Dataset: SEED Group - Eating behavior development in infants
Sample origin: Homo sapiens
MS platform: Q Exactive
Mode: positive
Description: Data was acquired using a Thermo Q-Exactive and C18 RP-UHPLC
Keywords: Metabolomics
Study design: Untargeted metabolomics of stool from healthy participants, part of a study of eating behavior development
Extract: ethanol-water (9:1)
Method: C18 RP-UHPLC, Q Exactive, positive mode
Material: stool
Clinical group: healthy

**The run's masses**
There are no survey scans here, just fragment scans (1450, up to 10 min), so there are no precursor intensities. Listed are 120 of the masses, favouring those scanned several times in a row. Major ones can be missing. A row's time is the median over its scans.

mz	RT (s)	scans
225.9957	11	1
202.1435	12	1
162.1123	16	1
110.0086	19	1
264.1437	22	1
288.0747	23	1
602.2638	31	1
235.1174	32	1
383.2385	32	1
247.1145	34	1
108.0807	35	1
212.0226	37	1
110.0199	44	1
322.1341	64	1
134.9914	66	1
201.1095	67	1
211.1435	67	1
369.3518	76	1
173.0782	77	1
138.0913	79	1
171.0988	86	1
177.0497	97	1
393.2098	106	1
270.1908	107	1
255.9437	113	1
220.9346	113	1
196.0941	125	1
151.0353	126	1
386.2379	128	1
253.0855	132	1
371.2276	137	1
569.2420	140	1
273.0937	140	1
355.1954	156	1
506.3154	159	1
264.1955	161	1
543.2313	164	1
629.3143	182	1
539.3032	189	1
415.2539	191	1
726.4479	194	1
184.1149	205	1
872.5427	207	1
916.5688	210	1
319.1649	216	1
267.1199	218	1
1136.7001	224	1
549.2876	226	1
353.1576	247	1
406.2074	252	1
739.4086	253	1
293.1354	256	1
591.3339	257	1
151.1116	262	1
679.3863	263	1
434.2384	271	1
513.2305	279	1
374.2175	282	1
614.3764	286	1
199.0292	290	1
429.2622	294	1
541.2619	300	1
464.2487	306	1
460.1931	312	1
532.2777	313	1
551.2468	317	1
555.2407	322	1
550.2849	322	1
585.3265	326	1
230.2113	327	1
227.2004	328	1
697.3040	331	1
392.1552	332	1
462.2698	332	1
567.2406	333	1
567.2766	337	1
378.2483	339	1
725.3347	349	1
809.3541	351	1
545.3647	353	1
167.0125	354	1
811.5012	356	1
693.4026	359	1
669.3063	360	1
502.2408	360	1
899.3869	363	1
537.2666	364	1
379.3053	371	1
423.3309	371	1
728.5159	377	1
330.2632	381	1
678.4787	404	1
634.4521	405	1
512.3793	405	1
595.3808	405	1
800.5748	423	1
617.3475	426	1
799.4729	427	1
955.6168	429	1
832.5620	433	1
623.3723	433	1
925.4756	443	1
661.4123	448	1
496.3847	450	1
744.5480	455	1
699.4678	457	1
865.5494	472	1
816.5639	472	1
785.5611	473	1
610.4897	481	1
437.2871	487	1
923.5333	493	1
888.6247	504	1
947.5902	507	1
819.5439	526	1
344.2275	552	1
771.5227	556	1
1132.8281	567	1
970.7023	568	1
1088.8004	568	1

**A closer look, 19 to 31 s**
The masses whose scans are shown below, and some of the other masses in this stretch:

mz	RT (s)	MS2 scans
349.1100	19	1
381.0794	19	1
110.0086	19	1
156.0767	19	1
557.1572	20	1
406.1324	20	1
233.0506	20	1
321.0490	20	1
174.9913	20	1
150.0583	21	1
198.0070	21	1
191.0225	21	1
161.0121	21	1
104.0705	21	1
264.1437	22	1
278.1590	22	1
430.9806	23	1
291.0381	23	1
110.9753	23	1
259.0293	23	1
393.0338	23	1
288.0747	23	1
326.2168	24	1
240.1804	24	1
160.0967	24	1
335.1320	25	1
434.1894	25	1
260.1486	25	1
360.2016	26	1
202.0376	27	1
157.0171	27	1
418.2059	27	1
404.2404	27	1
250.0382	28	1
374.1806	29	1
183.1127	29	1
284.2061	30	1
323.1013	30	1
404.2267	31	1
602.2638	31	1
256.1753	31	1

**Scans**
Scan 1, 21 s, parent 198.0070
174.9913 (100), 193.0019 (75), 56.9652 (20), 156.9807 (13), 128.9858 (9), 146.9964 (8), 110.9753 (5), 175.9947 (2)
Likely calcium adduct ion: CaC6H8NO4+.

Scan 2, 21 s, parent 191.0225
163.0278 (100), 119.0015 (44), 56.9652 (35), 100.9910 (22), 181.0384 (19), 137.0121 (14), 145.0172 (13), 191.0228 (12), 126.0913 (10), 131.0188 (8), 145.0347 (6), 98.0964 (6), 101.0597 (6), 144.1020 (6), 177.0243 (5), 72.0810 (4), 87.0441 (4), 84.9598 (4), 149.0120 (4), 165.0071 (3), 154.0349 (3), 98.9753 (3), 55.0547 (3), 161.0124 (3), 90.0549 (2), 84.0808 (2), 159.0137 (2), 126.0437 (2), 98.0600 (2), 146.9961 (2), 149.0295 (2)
Likely calcium adduct ion: CaC5H11O5+.

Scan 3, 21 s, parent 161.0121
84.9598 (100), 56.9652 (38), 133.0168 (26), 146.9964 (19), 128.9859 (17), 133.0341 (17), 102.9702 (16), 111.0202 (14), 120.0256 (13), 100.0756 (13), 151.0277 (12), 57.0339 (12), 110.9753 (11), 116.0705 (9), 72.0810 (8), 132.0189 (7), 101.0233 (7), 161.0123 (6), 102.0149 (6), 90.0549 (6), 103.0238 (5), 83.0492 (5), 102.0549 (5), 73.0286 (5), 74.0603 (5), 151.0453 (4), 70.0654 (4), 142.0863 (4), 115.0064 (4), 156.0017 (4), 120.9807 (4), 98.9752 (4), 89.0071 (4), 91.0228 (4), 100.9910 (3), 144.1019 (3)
Reads as metal adduct ion.

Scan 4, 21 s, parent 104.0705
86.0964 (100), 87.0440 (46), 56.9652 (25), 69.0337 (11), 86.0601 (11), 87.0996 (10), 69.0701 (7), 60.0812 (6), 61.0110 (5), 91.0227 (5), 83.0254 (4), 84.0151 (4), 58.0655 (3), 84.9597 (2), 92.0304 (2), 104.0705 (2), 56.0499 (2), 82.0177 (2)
The ion is C4H10NO2+. This scan alone may not settle the call. Some main peaks are unassigned, so the spectrum may be mixed.

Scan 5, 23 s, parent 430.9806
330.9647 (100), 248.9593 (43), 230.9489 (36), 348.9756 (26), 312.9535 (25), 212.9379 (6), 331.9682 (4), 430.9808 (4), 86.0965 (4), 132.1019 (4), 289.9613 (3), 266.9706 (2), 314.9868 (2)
Reads as inorganic or metal-containing ion.

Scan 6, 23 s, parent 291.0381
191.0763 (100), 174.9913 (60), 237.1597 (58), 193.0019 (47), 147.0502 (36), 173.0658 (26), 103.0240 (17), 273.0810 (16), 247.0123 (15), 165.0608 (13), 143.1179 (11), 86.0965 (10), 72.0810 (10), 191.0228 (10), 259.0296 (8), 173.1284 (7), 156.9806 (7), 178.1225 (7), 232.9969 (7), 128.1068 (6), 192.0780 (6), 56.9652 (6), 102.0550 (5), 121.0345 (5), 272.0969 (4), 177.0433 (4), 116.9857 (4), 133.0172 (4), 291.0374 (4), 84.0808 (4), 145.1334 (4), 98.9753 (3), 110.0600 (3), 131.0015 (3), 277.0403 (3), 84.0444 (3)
Fragments with one fitting formula: 102.0550 C4H8NO2+, 86.0965 C5H12N+, 72.0810 C4H10N+. Formula: undetermined. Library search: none.

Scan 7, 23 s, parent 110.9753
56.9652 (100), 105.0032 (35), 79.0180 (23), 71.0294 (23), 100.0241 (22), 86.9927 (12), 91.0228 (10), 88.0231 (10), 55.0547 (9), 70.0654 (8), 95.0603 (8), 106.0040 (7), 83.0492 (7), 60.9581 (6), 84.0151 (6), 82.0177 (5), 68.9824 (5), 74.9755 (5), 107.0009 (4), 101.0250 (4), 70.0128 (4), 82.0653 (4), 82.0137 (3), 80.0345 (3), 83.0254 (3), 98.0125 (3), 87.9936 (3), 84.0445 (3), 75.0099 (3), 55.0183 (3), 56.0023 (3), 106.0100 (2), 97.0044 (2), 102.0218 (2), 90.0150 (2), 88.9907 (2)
Likely calcium adduct ion: CaC3H3O2+.

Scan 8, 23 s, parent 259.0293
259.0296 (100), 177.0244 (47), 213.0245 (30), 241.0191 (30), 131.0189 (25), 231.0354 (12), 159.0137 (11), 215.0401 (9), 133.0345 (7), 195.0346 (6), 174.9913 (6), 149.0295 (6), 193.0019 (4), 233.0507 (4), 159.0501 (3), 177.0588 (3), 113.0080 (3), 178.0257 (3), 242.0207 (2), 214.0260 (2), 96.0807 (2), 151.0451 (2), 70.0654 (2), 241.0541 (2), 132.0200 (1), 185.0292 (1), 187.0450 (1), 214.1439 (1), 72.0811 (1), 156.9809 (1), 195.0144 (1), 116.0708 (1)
Neutral losses: H2O to 241.0191, CO to 231.0354, CO2 to 215.0401, CH2O2 to 213.0245. Ranked ion formulas (unconfirmed): C10H12ClN2O2S+, score 0.53. If right, neutral C10H11ClN2O2S, [M+H]+. Assuming C10H12ClN2O2S+: fragments: 241.0191 C10H10ClN2OS+, 231.0354 C9H12ClN2OS+, 215.0401 C9H12ClN2S+, 213.0245 C9H10ClN2S+, 177.0244 C6H10ClN2S+, 96.0807 C6H10N+. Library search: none.

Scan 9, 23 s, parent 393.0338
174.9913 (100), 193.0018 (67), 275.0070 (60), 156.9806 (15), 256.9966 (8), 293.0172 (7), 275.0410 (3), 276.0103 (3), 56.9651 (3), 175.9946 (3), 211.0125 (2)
Ranked ion formulas (unconfirmed): C11H13N4O10S+, score 0.10. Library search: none.

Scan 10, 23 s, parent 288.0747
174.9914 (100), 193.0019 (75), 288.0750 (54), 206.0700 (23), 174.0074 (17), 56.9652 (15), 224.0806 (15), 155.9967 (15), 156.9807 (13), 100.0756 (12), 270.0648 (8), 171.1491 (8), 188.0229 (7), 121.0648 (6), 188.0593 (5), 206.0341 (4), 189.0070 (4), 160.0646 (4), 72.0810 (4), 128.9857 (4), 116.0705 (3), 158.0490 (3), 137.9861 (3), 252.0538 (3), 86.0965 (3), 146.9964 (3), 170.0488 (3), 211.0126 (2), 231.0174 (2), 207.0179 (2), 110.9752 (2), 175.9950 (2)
Ranked ion formulas (unconfirmed): C8H20NO6P2+, score 0.72. If right, neutral C8H19NO6P2, [M+H]+. Assuming C8H20NO6P2+: assigned product ions: 270.0648 C8H18NO5P2+, 206.0700 C4H18NO4P2+, 206.0341 C3H14NO5P2+, 193.0019 C2H11O6P2+, 189.0070 C3H11O5P2+, 188.0593 C4H16NO3P2+, 188.0229 C3H12NO4P2+, 174.9914 C2H9O5P2+, 174.0074 C2H10NO4P2+, 156.9807 C2H7O4P2+, 155.9967 C2H8NO3P2+, 121.0648 C8H9O+, 100.0756 C5H10NO+. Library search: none.

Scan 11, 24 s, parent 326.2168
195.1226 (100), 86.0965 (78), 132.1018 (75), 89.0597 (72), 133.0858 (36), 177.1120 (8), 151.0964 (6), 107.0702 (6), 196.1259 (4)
Tentative composition C14H32NO7+. Another ion of the same compound would help confirm this.
Peak formulas, by exact mass: 86.0965 C5H12N+; 89.0597 C4H9O2+; 107.0702 C4H11O3+; 132.1018 C6H14NO2+ (C8H18O5 lost); 151.0964 C6H15O4+ (C8H17NO3 lost); 177.1120 C8H17O4+ (C6H15NO3 lost); 195.1226 C8H19O5+ (C6H13NO2 lost)

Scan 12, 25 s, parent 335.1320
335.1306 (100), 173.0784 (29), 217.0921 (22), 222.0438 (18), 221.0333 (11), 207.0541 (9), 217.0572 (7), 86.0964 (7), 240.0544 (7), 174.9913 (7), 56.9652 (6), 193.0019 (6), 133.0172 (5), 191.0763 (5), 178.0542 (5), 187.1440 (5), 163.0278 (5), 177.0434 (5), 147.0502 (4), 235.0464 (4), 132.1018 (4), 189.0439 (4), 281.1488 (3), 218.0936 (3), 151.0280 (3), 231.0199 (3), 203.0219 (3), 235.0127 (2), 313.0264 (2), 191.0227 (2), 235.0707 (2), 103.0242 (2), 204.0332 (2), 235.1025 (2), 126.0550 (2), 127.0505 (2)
Neutral losses: C6H10O5 to 173.0784. Fragments with one fitting formula: 132.1018 C6H14NO2+, 127.0505 C5H7N2O2+, 126.0550 C6H8NO2+, 86.0964 C5H12N+. Formula: undetermined. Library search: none.

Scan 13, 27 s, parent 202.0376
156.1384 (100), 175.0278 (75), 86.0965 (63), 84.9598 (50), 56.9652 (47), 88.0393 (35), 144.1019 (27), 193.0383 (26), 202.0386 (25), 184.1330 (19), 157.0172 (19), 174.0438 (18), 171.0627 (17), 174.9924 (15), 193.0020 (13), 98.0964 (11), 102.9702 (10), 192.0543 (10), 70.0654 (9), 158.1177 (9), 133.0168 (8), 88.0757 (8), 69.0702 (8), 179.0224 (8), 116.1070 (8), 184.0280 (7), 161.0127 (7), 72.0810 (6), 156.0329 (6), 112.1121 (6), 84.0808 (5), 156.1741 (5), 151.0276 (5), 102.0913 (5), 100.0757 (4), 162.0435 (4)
Neutral losses: HCN to 175.0278, CO to 174.0438, CH3NO to 157.0172. Fragments with one fitting formula: 88.0393 C3H6NO2+, 70.0654 C4H8N+, 69.0702 C5H9+. Formula: undetermined. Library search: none.

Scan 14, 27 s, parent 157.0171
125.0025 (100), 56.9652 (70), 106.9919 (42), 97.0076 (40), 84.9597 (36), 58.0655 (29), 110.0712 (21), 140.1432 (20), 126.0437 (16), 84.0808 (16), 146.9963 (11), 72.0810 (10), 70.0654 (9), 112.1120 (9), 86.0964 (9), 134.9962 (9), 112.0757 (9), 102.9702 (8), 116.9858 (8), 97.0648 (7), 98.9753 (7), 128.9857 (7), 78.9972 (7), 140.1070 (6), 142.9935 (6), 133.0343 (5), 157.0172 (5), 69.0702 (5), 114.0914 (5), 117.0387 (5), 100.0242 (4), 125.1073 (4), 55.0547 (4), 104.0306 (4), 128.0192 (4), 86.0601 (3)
Formula: undetermined. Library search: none.

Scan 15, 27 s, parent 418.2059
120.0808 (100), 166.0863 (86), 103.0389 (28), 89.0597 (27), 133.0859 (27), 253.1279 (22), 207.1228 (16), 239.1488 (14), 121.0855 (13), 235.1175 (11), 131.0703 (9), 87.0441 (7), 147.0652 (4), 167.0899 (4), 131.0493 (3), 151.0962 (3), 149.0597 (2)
Fragments with one fitting formula: 131.0703 C6H11O3+, 120.0808 C8H10N+, 103.0389 C4H7O3+, 89.0597 C4H9O2+, 87.0441 C4H7O2+. Ranked ion formulas (unconfirmed): C19H32NO9+, score 0.48. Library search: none.

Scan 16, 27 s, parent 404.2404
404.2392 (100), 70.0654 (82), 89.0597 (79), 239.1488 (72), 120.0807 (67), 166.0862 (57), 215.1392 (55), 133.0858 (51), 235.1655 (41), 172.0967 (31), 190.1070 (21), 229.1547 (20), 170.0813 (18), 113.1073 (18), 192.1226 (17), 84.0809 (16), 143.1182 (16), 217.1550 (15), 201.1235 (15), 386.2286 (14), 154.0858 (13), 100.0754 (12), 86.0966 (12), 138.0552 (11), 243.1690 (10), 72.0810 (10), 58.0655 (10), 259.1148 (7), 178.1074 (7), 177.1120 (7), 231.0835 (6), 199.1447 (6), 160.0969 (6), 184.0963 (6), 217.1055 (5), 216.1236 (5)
C18H34N3O7+; most likely C18H33N3O7 as [M+H]+. No structure assigned. Likely class: Carboxylic acids and derivatives. This scan alone may not settle the call.
Peak formulas, by exact mass: 58.0655 C3H8N+; 70.0654 C4H8N+; 72.0810 C4H10N+; 84.0809 C5H10N+; 86.0966 C5H12N+; 89.0597 C4H9O2+; 100.0754 C5H10NO+; 113.1073 C6H13N2+; 120.0807 C8H10N+; 138.0552 C7H8NO2+; 143.1182 C7H15N2O+; 154.0858 C8H12NO2+; 160.0969 C7H14NO3+; 166.0862 C9H12NO2+; 170.0813 C8H12NO3+; 172.0967 C8H14NO3+; 177.1120 C8H17O4+; 178.1074 C7H16NO4+; 184.0963 C9H14NO3+; 190.1070 C8H16NO4+; 192.1226 C8H18NO4+; 199.1447 C10H19N2O2+; 201.1235 C9H17N2O3+; 215.1392 C10H19N2O3+ (C8H15NO4 lost); 216.1236 C10H18NO4+ (C8H16N2O3 lost); 217.1550 C10H21N2O3+ (C8H13NO4 lost); 229.1547 C11H21N2O3+ (C7H13NO4 lost); 235.1655 C10H23N2O4+ (C8H11NO3 lost); 239.1488 C10H23O6+ (C8H11N3O lost); 386.2286 C18H32N3O6+ (H2O lost); 404.2392 C18H34N3O7+ (precursor)

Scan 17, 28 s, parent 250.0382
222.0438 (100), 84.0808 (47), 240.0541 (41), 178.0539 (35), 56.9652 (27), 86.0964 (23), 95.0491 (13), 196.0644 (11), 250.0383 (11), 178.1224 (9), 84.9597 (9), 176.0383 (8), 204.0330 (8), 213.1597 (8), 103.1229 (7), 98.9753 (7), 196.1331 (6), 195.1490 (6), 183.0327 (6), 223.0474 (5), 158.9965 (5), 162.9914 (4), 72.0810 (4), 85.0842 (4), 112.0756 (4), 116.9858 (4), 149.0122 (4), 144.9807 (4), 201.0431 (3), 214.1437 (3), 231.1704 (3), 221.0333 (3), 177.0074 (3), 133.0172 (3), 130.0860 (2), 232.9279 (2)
Likely calcium adduct ion: CaC10H12NO4+. This scan alone may not settle the call.

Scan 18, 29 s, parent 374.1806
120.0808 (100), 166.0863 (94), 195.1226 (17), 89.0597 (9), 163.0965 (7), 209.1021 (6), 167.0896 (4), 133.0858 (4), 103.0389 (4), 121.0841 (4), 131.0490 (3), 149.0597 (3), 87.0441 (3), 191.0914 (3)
Tentative composition C17H28NO8+. Another ion of the same compound would help confirm this.
Peak formulas, by exact mass: 89.0597 C4H9O2+; 120.0808 C8H10N+; 163.0965 C7H15O4+; 166.0863 C9H12NO2+; 195.1226 C8H19O5+ (C9H9NO3 lost); 209.1021 C8H17O6+ (C9H11NO2 lost)

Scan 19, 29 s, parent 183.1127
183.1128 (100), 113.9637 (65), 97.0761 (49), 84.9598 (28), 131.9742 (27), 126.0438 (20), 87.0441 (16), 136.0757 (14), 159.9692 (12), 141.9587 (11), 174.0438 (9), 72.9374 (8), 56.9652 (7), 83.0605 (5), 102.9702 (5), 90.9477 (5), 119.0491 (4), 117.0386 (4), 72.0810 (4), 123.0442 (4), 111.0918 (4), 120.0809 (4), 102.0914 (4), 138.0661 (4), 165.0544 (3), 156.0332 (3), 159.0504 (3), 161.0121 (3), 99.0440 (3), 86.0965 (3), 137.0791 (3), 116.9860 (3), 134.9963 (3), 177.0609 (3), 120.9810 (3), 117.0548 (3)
The ion is C9H15N2O2+. This scan alone may not settle the call.

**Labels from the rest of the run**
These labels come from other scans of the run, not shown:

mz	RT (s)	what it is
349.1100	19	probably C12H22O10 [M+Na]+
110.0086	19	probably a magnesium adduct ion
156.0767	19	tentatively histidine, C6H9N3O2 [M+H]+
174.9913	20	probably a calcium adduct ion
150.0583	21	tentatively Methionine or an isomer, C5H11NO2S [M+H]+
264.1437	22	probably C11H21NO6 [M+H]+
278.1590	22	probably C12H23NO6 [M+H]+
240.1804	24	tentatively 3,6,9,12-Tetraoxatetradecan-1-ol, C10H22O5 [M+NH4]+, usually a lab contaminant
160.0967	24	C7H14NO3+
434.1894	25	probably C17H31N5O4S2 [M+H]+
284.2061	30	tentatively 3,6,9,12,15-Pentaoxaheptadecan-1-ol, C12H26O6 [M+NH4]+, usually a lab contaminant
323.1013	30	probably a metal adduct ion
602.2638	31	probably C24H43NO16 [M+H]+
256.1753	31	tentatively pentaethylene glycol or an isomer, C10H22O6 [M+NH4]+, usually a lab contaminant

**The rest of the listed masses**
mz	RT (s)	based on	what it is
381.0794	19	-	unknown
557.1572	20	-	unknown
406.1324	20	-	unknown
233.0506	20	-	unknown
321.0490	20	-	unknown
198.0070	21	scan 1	probably a calcium adduct ion
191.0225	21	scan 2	probably a calcium adduct ion
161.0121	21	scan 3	probably a metal adduct ion
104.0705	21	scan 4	probably C4H10NO2+ (the spectrum may be mixed)
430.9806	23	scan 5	probably an inorganic or metal-containing ion
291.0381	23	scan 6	unknown
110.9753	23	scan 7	probably a calcium adduct ion
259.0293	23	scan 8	unknown
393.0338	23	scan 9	unknown
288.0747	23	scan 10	unknown
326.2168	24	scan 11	tentatively C14H32NO7+
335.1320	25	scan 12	unknown
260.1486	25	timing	probably [M+H-H2O]+ of the molecule that gives 278.1590 (C12H23NO6)
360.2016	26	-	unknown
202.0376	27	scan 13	unknown
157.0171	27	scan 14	unknown
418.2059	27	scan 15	unknown
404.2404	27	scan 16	probably C18H33N3O7 [M+H]+
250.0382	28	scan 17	probably a calcium adduct ion
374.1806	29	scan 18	tentatively C17H28NO8+
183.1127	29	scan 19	probably C9H15N2O2+
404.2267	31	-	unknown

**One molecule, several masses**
- At 22 s, 2 masses probably come from one molecule, C12H23NO6: 278.1590 [M+H]+ and 260.1486 [M+H-H2O]+.